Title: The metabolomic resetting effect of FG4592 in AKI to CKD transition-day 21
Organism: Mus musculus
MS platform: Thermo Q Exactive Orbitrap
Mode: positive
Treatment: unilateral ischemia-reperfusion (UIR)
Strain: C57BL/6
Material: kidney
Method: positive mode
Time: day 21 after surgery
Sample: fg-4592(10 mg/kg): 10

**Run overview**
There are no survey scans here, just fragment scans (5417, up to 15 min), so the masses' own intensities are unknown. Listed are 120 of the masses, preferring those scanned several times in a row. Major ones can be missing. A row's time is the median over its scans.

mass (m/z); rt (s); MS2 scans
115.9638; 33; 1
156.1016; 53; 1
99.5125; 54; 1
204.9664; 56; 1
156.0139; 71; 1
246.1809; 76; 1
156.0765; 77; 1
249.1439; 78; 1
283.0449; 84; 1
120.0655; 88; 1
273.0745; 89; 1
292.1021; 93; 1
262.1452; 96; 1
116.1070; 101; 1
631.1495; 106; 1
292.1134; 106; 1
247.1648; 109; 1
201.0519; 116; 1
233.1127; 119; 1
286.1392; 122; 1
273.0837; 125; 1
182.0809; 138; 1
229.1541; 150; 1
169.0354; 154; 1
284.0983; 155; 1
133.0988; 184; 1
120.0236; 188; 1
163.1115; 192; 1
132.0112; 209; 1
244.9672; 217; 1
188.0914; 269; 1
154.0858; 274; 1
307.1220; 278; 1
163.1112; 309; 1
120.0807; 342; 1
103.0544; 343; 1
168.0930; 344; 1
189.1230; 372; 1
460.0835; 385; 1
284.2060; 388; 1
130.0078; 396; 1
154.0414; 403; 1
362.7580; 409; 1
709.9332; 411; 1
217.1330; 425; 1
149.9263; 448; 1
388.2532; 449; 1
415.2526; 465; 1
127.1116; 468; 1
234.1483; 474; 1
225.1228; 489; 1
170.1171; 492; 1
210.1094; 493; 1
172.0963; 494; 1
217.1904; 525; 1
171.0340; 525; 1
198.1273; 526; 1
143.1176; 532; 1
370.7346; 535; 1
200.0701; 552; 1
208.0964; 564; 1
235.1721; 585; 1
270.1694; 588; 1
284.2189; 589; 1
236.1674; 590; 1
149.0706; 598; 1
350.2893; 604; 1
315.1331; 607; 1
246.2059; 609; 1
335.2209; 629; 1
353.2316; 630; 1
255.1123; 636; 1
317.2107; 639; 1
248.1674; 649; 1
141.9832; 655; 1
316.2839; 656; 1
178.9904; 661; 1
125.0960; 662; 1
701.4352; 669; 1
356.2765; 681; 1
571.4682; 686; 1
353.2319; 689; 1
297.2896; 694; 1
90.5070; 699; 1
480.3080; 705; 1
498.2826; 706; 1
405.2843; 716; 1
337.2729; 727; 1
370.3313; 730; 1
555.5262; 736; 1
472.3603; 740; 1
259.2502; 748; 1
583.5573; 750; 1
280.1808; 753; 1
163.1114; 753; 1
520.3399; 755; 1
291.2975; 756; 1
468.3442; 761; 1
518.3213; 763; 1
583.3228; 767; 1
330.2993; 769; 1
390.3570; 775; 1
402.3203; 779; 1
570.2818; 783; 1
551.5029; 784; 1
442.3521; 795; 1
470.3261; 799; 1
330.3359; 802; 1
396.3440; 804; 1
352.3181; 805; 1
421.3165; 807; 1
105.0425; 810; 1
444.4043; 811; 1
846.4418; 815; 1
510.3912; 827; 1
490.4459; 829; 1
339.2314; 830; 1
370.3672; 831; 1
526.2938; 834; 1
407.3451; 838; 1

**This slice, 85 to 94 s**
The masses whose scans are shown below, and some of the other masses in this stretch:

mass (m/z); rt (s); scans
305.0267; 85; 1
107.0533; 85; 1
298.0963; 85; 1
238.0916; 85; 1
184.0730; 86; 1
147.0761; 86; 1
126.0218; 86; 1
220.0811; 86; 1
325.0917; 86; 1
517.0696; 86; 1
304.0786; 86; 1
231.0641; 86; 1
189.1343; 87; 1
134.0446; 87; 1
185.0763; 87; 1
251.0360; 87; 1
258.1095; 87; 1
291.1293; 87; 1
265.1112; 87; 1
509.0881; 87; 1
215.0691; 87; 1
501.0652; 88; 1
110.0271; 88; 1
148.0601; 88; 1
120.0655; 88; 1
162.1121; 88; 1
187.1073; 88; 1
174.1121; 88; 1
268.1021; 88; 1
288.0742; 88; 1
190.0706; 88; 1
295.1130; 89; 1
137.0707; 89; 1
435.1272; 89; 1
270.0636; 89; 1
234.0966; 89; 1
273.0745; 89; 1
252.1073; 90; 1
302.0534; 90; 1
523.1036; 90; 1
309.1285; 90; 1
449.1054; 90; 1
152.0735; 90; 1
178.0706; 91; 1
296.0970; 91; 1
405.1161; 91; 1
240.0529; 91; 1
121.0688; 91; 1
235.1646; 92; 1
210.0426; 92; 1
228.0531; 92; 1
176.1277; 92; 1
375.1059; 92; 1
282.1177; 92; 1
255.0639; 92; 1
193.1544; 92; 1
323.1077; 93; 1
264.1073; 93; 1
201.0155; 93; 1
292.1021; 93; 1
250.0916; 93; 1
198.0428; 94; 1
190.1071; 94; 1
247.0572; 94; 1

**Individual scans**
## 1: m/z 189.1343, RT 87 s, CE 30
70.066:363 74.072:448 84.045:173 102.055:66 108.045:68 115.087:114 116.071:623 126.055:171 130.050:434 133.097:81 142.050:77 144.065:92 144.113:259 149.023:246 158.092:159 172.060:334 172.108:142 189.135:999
C7H17N4O2+; most likely C7H16N4O2 as [M+H]+. No structure assigned. Estimated probability 0.99.
Peak assignments: 70.066 C4H8N+; 84.045 C4H6NO+; 102.055 C4H8NO2+ (C3H9N3 lost); 115.087 C5H11N2O+ (C2H6N2O lost); 116.071 C5H10NO2+ (C2H7N3 lost); 133.097 C5H13N2O2+ (C2H4N2 lost); 144.113 C6H14N3O+ (CH3NO lost); 158.092 C6H12N3O2+ (CH5N lost); 172.108 C7H14N3O2+ (NH3 lost); 189.135 precursor
Ranked candidates for C7H16N4O2 [M+H]+: Targinine, CNC(=N)NCCCC(N)C(=O)O, p=0.49; none of these, p=0.51

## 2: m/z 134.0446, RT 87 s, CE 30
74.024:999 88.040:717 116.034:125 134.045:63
Ion formula C4H8NO4+; adduct and structure open. Estimated probability 1.00.
Peak assignments: 74.024 C2H4NO2+ (C2H4O2 lost); 88.040 C3H6NO2+ (CH2O2 lost); 116.034 C4H6NO3+ (H2O lost); 134.045 precursor

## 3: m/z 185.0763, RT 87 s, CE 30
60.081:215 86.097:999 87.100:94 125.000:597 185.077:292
Best structure, with high confidence: Phosphocholine, C[N+](C)(C)CCOP(=O)([O-])O (C5H15NO4P, [M]+). The selected precursor is its M+1 isotope peak. Estimated probability 0.90.

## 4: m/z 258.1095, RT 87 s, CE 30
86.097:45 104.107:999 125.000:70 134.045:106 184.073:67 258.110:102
Putatively Glycero-3-phosphocholine (C8H20NO6P, [M+H]+): C[N+](C)(C)CCOP(=O)([O-])OCC(O)CO.
Peak assignments: 86.097 C5H12N+; 104.107 C5H14NO+; 125.000 C2H6O4P+; 184.073 C5H15NO4P+ (C3H6O2 lost); 258.110 precursor

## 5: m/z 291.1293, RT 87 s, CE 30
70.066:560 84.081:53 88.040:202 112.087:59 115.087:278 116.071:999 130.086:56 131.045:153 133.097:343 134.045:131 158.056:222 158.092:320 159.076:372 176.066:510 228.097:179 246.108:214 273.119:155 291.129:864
C10H18N4O6, seen as [M+H]+. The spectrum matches Argininosuccinic acid, N=C(NCCCC(N)C(=O)O)NC(CC(=O)O)C(=O)O (MSI level 2). Compound class: Organic acids and derivatives > Carboxylic acids and derivatives.
Peak assignments: 70.066 C4H8N+; 88.040 C3H6NO2+; 112.087 C5H10N3+; 115.087 C5H11N2O+; 116.071 C5H10NO2+; 131.045 C4H7N2O3+; 133.097 C5H13N2O2+; 134.045 C4H8NO4+; 158.056 C5H8N3O3+; 159.076 C6H11N2O3+; 176.066 C5H10N3O4+; 228.097 C9H14N3O4+ (CH5NO2 lost); 246.108 C9H16N3O5+ (CH3NO lost); 273.119 C10H17N4O5+ (H2O lost); 291.129 precursor

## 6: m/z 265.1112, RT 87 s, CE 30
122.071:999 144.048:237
Ion formula C12H17N4OS+; adduct and structure open. Estimated probability 1.00. Class: Diazines.
Peak assignments: 122.071 C6H8N3+; 144.048 C6H10NOS+

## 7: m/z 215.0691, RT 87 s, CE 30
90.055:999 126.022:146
Formula C5H14N2O5S ([M+H]+), rings plus double bonds: 0. No structure assigned.
Peak assignments: 90.055 C3H8NO2+; 126.022 C2H8NO3S+ (C3H7NO2 lost)

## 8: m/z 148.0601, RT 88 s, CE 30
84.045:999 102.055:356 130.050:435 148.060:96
[M+H]+, C5H9NO4, NC(CCC(=O)O)C(=O)O, glutamic acid [level 2]. Belongs to Organic acids and derivatives > Carboxylic acids and derivatives.
Peak assignments: 84.045 C4H6NO+ (CH2O2 + H2O lost); 102.055 C4H8NO2+ (CH2O2 lost); 130.050 C5H8NO3+ (H2O lost); 148.060 precursor

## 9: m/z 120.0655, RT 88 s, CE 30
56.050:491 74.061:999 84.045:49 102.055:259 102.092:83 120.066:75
C4H10NO3+; most likely C4H9NO3 as [M+H]+. No structure assigned. Estimated probability 1.00.
Peak assignments: 56.050 C3H6N+ (CH2O2 + H2O lost); 74.061 C3H8NO+ (CH2O2 lost); 84.045 C4H6NO+ (2 H2O lost); 102.055 C4H8NO2+ (H2O lost); 120.066 precursor
Ranked candidates for C4H9NO3 [M+H]+: threonine, CC(O)C(N)C(=O)O, p=0.16; none of these, p=0.84

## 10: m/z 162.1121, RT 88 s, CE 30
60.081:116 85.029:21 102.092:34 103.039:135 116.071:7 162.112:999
Ion formula C7H16NO3+; adduct and structure open. Estimated probability 1.00.
Peak assignments: 60.081 C3H10N+; 85.029 C4H5O2+; 102.092 C5H12NO+ (C2H4O2 lost); 103.039 C4H7O3+ (C3H9N lost); 116.071 C5H10NO2+ (C2H6O lost); 162.112 precursor

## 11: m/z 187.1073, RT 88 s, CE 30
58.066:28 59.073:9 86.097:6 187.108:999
C8H15N2O3+; most likely C8H14N2O3 as [M+H]+. No structure assigned. Estimated probability 0.90.
Peak assignments: 58.066 C3H8N+; 86.097 C5H12N+; 187.108 precursor

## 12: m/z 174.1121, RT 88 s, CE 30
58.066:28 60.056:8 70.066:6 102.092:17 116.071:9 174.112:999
Ion formula C8H16NO3+; adduct and structure open. Estimated probability 1.00.
Peak assignments: 58.066 C3H8N+; 70.066 C4H8N+; 102.092 C5H12NO+ (C3H4O2 lost); 116.071 C5H10NO2+ (C3H6O lost); 174.112 precursor

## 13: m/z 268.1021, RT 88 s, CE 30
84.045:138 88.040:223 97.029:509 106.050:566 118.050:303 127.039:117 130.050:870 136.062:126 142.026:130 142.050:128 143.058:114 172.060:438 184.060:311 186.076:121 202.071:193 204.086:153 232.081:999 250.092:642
C9H18NO8+; most likely C9H17NO8 as [M+H]+. No structure assigned. Estimated probability 0.99.
Peak assignments: 84.045 C4H6NO+; 88.040 C3H6NO2+; 97.029 C5H5O2+; 106.050 C3H8NO3+; 118.050 C4H8NO3+; 127.039 C6H7O3+; 130.050 C5H8NO3+; 142.026 C6H6O4+•; 142.050 C6H8NO3+; 172.060 C7H10NO4+; 184.060 C8H10NO4+; 186.076 C8H12NO4+; 202.071 C8H12NO5+; 204.086 C8H14NO5+ (CH2O2 + H2O lost); 232.081 C9H14NO6+ (2 H2O lost); 250.092 C9H16NO7+ (H2O lost)
Ranked candidates for C9H17NO8 [M+H]+: N-(1-Deoxy-1-fructosyl)serine, O=C(O)C(CO)NCC1(O)OC(CO)C(O)C1O, p=0.11; none of these, p=0.89

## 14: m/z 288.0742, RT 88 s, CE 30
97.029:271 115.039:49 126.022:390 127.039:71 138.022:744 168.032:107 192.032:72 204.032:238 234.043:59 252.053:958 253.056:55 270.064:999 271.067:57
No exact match. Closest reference: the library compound, O=S(=O)(O)CCNCC(O)C(O)C(O)CO ([M+H]+ 260.0798), shifted by +27.9949 (+CO). Formula C8H17NO8S, [M+H]+. The formula is firmer than the structure.
Peak assignments: 97.029 C5H5O2+; 126.022 C2H8NO3S+; 127.039 C6H7O3+; 138.022 C3H8NO3S+; 168.032 C4H10NO4S+; 192.032 C6H10NO4S+; 204.032 C7H10NO4S+; 234.043 C8H12NO5S+ (3 H2O lost); 252.053 C8H14NO6S+ (2 H2O lost); 270.064 C8H16NO7S+ (H2O lost)

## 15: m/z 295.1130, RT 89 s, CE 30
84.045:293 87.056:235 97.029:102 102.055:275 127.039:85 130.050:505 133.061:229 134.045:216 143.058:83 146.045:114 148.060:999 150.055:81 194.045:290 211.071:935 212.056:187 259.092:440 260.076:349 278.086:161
Appears at about the same time as scan 8, and the two masses fit one molecule, C5H9NO4, as [M+H]+ there and [2M+H]+ here. The ion is then C10H19N2O8+.
Peak assignments: 84.045 C4H6NO+; 87.056 C3H7N2O+; 97.029 C5H5O2+; 102.055 C4H8NO2+; 127.039 C6H7O3+; 130.050 C5H8NO3+; 133.061 C4H9N2O3+; 134.045 C4H8NO4+; 146.045 C5H8NO4+; 148.060 C5H10NO4+; 150.055 C8H8NO2+; 194.045 C9H8NO4+; 211.071 C9H11N2O4+; 212.056 C9H10NO5+; 259.092 C10H15N2O6+ (2 H2O lost)

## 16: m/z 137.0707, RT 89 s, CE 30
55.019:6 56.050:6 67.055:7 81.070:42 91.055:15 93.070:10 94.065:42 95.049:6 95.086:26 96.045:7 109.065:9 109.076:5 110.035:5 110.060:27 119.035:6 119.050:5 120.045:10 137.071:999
Ion formula C7H9N2O+; adduct and structure open. Estimated probability 0.99.
Peak assignments: 55.019 C3H3O+ (C4H6N2 lost); 56.050 C3H6N+ (C4H3NO lost); 67.055 C5H7+ (C2H2N2O lost); 81.070 C6H9+ (CN2O lost); 94.065 C6H8N+ (HNCO lost); 95.049 C6H7O+ (CH2N2 lost); 96.045 C5H6NO+ (C2H3N lost); 109.076 C6H9N2+ (CO lost); 110.060 C6H8NO+ (HCN lost); 120.045 C7H6NO+ (NH3 lost); 137.071 precursor

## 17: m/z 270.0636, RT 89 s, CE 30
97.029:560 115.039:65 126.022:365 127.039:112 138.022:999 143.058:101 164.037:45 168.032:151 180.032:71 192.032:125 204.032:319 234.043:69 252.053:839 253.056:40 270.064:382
Appears at about the same time as scan 14, and the two masses fit one molecule, C8H17NO8S, as [M+H]+ there and [M+H-H2O]+ here. So this ion is probably C8H16NO7S+.
Peak assignments: 97.029 C5H5O2+; 115.039 C5H7O3+; 126.022 C2H8NO3S+; 138.022 C3H8NO3S+; 164.037 C5H10NO3S+; 168.032 C4H10NO4S+; 180.032 C5H10NO4S+ (C3H6O3 lost); 192.032 C6H10NO4S+ (C2H6O3 lost); 204.032 C7H10NO4S+; 234.043 C8H12NO5S+ (2 H2O lost); 252.053 C8H14NO6S+ (H2O lost); 270.064 precursor

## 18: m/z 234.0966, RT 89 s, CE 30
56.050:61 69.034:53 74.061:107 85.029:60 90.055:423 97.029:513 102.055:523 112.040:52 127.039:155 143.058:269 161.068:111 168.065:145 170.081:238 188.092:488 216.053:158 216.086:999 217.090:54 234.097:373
Ion formula C9H16NO6+; adduct and structure open. Estimated probability 1.00. Class: Carboxylic acids and derivatives.
Peak assignments: 56.050 C3H6N+; 69.034 C4H5O+; 74.061 C3H8NO+; 85.029 C4H5O2+; 90.055 C3H8NO2+; 97.029 C5H5O2+; 102.055 C4H8NO2+; 112.040 C5H6NO2+; 127.039 C6H7O3+; 168.065 C8H10NO3+; 170.081 C8H12NO3+ (CH2O2 + H2O lost); 188.092 C8H14NO4+ (CH2O2 lost); 216.086 C9H14NO5+ (H2O lost); 234.097 precursor

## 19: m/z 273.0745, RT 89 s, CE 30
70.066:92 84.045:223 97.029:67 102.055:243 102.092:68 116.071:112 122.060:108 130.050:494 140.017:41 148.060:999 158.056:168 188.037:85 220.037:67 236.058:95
Ion formula C7H17N2O7S+; adduct and structure open. Another ion of the same compound would help confirm this. Estimated probability 0.91.
Peak assignments: 70.066 C4H8N+; 84.045 C4H6NO+; 97.029 C5H5O2+; 102.055 C4H8NO2+; 102.092 C5H12NO+; 116.071 C5H10NO2+; 122.060 C7H8NO+; 130.050 C5H8NO3+; 140.017 C6H6NOS+; 148.060 C5H10NO4+

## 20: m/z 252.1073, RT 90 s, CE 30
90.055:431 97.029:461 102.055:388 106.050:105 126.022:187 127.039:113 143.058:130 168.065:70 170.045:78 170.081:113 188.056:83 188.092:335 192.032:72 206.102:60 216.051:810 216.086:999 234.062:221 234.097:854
C9H18NO7+; most likely C9H17NO7 as [M+H]+. No structure assigned. Estimated probability 0.95. Class: Carboxylic acids and derivatives.
Peak assignments: 90.055 C3H8NO2+; 97.029 C5H5O2+; 102.055 C4H8NO2+; 106.050 C3H8NO3+; 127.039 C6H7O3+; 168.065 C8H10NO3+; 170.045 C7H8NO4+; 170.081 C8H12NO3+; 188.056 C7H10NO5+; 188.092 C8H14NO4+ (CH2O2 + H2O lost); 206.102 C8H16NO5+ (CH2O2 lost); 216.086 C9H14NO5+ (2 H2O lost); 234.097 C9H16NO6+ (H2O lost)
Ranked candidates for C9H17NO7 [M+H]+: N-(1-Deoxy-1-fructosyl)alanine, CC(NCC1(O)OC(CO)C(O)C1O)C(=O)O, p=0.17; N-(1-deoxy-fructopyranos-1-yl)-alanine betaine, CC(NCC1(O)OCC(O)C(O)C1O)C(=O)O, p=0.11; CC(NCC(=O)C(O)C(O)C(O)CO)C(=O)O, p=0.06; CC(NC(C=O)C(O)C(O)C(O)CO)C(=O)O, p=0.04; CC(NC1(CO)OCC(O)C(O)C1O)C(=O)O, p=0.04; none of these, p=0.58

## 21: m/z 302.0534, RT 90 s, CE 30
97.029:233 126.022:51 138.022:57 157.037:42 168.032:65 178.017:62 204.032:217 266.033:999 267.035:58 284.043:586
C8H16NO9S+; most likely C8H15NO9S as [M+H]+. No structure assigned. Estimated probability 0.93.
Peak assignments: 97.029 C5H5O2+; 126.022 C2H8NO3S+; 138.022 C3H8NO3S+; 168.032 C4H10NO4S+; 178.017 C5H8NO4S+; 204.032 C7H10NO4S+; 266.033 C8H12NO7S+ (2 H2O lost); 284.043 C8H14NO8S+ (H2O lost)
Ranked candidates for C8H15NO9S [M+H]+: O=C(NCCS(=O)(=O)O)C1OC(O)C(O)C(O)C1O (in silico), p=0.11; none of these, p=0.89

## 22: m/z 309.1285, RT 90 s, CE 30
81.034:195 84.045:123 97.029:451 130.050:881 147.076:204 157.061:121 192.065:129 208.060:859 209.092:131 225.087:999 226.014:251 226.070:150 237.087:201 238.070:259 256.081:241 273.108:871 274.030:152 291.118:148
C11H21N2O8+; most likely C11H20N2O8 as [M+H]+. No structure assigned. Estimated probability 0.98.
Peak assignments: 81.034 C5H5O+; 84.045 C4H6NO+; 97.029 C5H5O2+; 130.050 C5H8NO3+; 147.076 C5H11N2O3+; 157.061 C6H9N2O3+; 192.065 C10H10NO3+; 208.060 C10H10NO4+; 209.092 C10H13N2O3+; 225.087 C10H13N2O4+; 237.087 C11H13N2O4+; 256.081 C11H14NO6+ (2 H2O + NH3 lost); 273.108 C11H17N2O6+ (2 H2O lost); 291.118 C11H19N2O7+ (H2O lost)
Ranked candidates for C11H20N2O8 [M+H]+: NC(=O)CCC(NCC(=O)C(O)C(O)C(O)CO)C(=O)O, p=0.45; NC(=O)CCC(NC(C=O)C(O)C(O)C(O)CO)C(=O)O (in silico), p=0.03; none of these, p=0.52

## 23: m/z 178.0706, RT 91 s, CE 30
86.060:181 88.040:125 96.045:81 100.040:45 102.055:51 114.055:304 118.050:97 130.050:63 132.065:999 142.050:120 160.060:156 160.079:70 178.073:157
C6H12NO5+; most likely C6H11NO5 as [M+H]+. No structure assigned. Estimated probability 0.95. Class: Carboxylic acids and derivatives.
Peak assignments: 86.060 C4H8NO+ (C2H4O4 lost); 88.040 C3H6NO2+ (C3H6O3 lost); 96.045 C5H6NO+; 100.040 C4H6NO2+ (C2H6O3 lost); 102.055 C4H8NO2+ (C2H4O3 lost); 114.055 C5H8NO2+ (CH2O2 + H2O lost); 118.050 C4H8NO3+ (C2H4O2 lost); 130.050 C5H8NO3+ (CH4O2 lost); 132.065 C5H10NO3+ (CH2O2 lost); 142.050 C6H8NO3+ (2 H2O lost); 160.060 C6H10NO4+ (H2O lost); 178.073 precursor

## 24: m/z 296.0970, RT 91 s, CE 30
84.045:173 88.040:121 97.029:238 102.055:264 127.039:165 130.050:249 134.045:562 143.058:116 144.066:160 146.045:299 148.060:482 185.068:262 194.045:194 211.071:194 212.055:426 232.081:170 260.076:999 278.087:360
C10H18NO9+; most likely C10H17NO9 as [M+H]+. No structure assigned. Estimated probability 1.00.
Peak assignments: 84.045 C4H6NO+; 88.040 C3H6NO2+; 97.029 C5H5O2+; 102.055 C4H8NO2+; 127.039 C6H7O3+; 130.050 C5H8NO3+; 134.045 C4H8NO4+; 144.066 C6H10NO3+; 146.045 C5H8NO4+; 148.060 C5H10NO4+; 185.068 C8H11NO4+•; 194.045 C9H8NO4+; 212.055 C9H10NO5+; 232.081 C9H14NO6+ (CH2O2 + H2O lost); 260.076 C10H14NO7+ (2 H2O lost); 278.087 C10H16NO8+ (H2O lost)

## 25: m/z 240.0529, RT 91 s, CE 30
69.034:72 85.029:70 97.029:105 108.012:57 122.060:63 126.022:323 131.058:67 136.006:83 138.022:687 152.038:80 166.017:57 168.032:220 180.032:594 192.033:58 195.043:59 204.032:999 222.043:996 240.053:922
Ion formula C7H14NO6S+; adduct and structure open. Estimated probability 0.97.
Peak assignments: 69.034 C4H5O+; 85.029 C4H5O2+; 97.029 C5H5O2+; 108.012 C2H6NO2S+; 122.060 C7H8NO+; 126.022 C2H8NO3S+; 136.006 C3H6NO3S+; 138.022 C3H8NO3S+; 152.038 C4H10NO3S+ (C3H4O3 lost); 166.017 C4H8NO4S+ (C3H6O2 lost); 168.032 C4H10NO4S+ (C3H4O2 lost); 180.032 C5H10NO4S+ (C2H4O2 lost); 192.033 C6H10NO4S+ (CH4O2 lost); 204.032 C7H10NO4S+ (2 H2O lost); 222.043 C7H12NO5S+ (H2O lost); 240.053 precursor
Ranked candidates for C7H15NO7S [M+H-H2O]+: O=CC(O)C(O)C(O)CNCCS(=O)(=O)O (in silico), p=0.22; none of these, p=0.78

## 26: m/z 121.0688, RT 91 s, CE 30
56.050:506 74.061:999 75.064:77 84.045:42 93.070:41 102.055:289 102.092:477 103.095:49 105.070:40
C4H10NO3+; most likely C4H9NO3 as [M+H]+. No structure assigned. Estimated probability 0.93. Class: Carboxylic acids and derivatives. The selected precursor is its M+1 isotope peak. The spectrum may be mixed.

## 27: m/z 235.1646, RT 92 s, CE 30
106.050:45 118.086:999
Ion formula C10H23N2O4+; adduct and structure open. Estimated probability 0.96.
Peak assignments: 106.050 C3H8NO3+; 118.086 C5H12NO2+

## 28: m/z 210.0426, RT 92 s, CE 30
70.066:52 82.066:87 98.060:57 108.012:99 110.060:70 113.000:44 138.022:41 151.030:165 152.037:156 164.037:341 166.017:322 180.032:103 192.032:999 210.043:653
Ion formula C6H12NO5S+; adduct and structure open. Estimated probability 0.97.
Peak assignments: 70.066 C4H8N+; 82.066 C5H8N+; 98.060 C5H8NO+; 108.012 C2H6NO2S+; 110.060 C6H8NO+; 138.022 C3H8NO3S+ (C3H4O2 lost); 152.037 C4H10NO3S+ (C2H2O2 lost); 164.037 C5H10NO3S+ (CH2O2 lost); 166.017 C4H8NO4S+ (C2H4O lost); 180.032 C5H10NO4S+ (CH2O lost); 192.032 C6H10NO4S+ (H2O lost); 210.043 precursor

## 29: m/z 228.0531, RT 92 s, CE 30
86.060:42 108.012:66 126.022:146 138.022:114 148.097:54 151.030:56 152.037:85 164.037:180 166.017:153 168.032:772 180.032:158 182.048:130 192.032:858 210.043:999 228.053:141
Ion formula C6H14NO6S+; adduct and structure open. Another ion of the same compound would help confirm this. Estimated probability 0.95.
Peak assignments: 86.060 C4H8NO+; 108.012 C2H6NO2S+; 126.022 C2H8NO3S+; 138.022 C3H8NO3S+ (C3H6O3 lost); 148.097 C6H14NO3+ (SO3 lost); 152.037 C4H10NO3S+ (C2H4O3 lost); 164.037 C5H10NO3S+ (CH2O2 + H2O lost); 166.017 C4H8NO4S+ (C2H6O2 lost); 168.032 C4H10NO4S+ (C2H4O2 lost); 180.032 C5H10NO4S+ (CH4O2 lost); 182.048 C5H12NO4S+ (CH2O2 lost); 192.032 C6H10NO4S+ (2 H2O lost); 210.043 C6H12NO5S+ (H2O lost); 228.053 precursor

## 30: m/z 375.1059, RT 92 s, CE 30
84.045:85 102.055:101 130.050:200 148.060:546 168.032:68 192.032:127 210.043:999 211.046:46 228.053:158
Candidate ion formulas, none certain: C13H20N4O7P+, score 0.54. Top candidate: [M+H]+ of C13H19N4O7P. Under C13H20N4O7P+: assigned ions: 228.053 C8H11N3O3P+, 148.060 C5H10NO4+, 130.050 C5H8NO3+, 102.055 C4H8NO2+, 84.045 C4H6NO+.

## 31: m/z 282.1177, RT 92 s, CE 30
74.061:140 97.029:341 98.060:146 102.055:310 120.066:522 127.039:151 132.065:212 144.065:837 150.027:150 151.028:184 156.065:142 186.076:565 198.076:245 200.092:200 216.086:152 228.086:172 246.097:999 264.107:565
C10H20NO8+; most likely C10H19NO8 as [M+H]+. No structure assigned. Estimated probability 0.99.
Peak assignments: 74.061 C3H8NO+; 97.029 C5H5O2+; 98.060 C5H8NO+; 102.055 C4H8NO2+; 120.066 C4H10NO3+; 127.039 C6H7O3+; 132.065 C5H10NO3+; 144.065 C6H10NO3+; 156.065 C7H10NO3+; 186.076 C8H12NO4+; 198.076 C9H12NO4+; 200.092 C9H14NO4+; 216.086 C9H14NO5+; 228.086 C10H14NO5+ (3 H2O lost); 246.097 C10H16NO6+ (2 H2O lost); 264.107 C10H18NO7+ (H2O lost)
Ranked candidates for C10H19NO8 [M+H]+: CC(O)C(NCC1(O)OCC(O)C(O)C1O)C(=O)O, p=0.09; CC(O)C(NCC(=O)C(O)C(O)C(O)CO)C(=O)O, p=0.06; CC(O)C(NC(C=O)C(O)C(O)C(O)CO)C(=O)O (in silico), p=0.06; N-(1-Deoxy-1-fructosyl)threonine, CC(O)C(NCC1(O)OC(CO)C(O)C1O)C(=O)O, p=0.04; none of these, p=0.75

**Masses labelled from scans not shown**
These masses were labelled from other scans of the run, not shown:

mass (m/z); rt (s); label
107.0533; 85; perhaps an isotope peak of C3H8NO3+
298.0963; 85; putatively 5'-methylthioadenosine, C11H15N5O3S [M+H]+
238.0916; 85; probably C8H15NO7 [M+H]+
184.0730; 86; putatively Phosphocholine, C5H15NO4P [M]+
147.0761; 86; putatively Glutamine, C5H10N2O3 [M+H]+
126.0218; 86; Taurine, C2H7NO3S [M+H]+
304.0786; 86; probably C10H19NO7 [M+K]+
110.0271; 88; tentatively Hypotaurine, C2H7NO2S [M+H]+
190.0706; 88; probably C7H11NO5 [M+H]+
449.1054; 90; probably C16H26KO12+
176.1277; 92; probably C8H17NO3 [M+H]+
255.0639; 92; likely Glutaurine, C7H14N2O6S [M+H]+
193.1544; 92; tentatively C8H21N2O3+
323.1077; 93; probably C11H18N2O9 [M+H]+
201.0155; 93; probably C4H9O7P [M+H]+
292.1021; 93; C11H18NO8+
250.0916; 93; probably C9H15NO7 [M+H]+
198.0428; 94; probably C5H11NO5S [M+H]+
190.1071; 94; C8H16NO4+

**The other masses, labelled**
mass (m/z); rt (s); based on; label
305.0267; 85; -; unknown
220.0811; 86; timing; probably [M+H-H2O]+ of the molecule that gives 238.0916 (C8H15NO7)
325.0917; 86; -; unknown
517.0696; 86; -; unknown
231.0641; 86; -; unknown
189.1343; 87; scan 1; probably C7H16N4O2 [M+H]+
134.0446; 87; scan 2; C4H8NO4+
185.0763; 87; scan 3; perhaps an isotope peak of C5H15NO4P+
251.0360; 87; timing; probably [2M+H]+ of the molecule that gives 126.0218 (Taurine)
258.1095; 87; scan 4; putatively Glycero-3-phosphocholine, C8H20NO6P [M+H]+
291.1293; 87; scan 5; putatively Argininosuccinic acid, C10H18N4O6 [M+H]+
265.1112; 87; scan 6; C12H17N4OS+
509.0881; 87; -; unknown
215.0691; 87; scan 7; probably C5H14N2O5S [M+H]+
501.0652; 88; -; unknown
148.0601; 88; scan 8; putatively glutamic acid, C5H9NO4 [M+H]+
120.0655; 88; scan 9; probably C4H9NO3 [M+H]+
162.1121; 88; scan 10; C7H16NO3+
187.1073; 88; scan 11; probably C8H14N2O3 [M+H]+
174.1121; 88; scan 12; C8H16NO3+
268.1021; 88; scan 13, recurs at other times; probably C9H17NO8 [M+H]+ (perhaps background, or a peak's tail)
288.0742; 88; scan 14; probably C8H17NO8S [M+H]+
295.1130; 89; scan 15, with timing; probably [2M+H]+ of the molecule that gives 148.0601 (putatively glutamic acid)
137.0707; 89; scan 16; C7H9N2O+
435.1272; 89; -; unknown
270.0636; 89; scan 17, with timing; probably [M+H-H2O]+ of the molecule that gives 288.0742 (C8H17NO8S)
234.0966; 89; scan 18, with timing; probably [M+H-H2O]+ of the molecule that gives 252.1073 (C9H17NO7)
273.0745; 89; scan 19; probably C7H17N2O7S+
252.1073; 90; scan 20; probably C9H17NO7 [M+H]+
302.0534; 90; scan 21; probably C8H15NO9S [M+H]+
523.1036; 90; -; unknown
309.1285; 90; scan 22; probably C11H20N2O8 [M+H]+
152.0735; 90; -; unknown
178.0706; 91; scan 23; probably C6H11NO5 [M+H]+
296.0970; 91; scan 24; probably C10H17NO9 [M+H]+
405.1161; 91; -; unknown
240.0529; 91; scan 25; C7H14NO6S+
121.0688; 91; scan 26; perhaps an isotope peak of C4H10NO3+
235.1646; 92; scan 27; C10H23N2O4+
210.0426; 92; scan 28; C6H12NO5S+
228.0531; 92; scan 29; probably C6H14NO6S+
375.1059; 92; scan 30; unknown
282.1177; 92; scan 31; probably C10H19NO8 [M+H]+
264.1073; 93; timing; probably [M+H-H2O]+ of the molecule that gives 282.1177 (C10H19NO8)
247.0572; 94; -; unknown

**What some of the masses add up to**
- At 85 s, 2 masses probably come from one molecule, C8H15NO7: 238.0916 [M+H]+ and 220.0811 [M+H-H2O]+.
- At 86 s, 2 masses probably come from one molecule, Taurine (C2H7NO3S): 126.0218 [M+H]+ and 251.0360 [2M+H]+.
- At 88 s, 2 masses probably come from one molecule, putatively glutamic acid (C5H9NO4): 148.0601 [M+H]+ and 295.1130 [2M+H]+.
- At 88 s, 2 masses probably come from one molecule, C8H17NO8S: 288.0742 [M+H]+ and 270.0636 [M+H-H2O]+.
- At 90 s, 2 masses probably come from one molecule, C9H17NO7: 252.1073 [M+H]+ and 234.0966 [M+H-H2O]+.
- At 92 s, 2 masses probably come from one molecule, C10H19NO8: 282.1177 [M+H]+ and 264.1073 [M+H-H2O]+.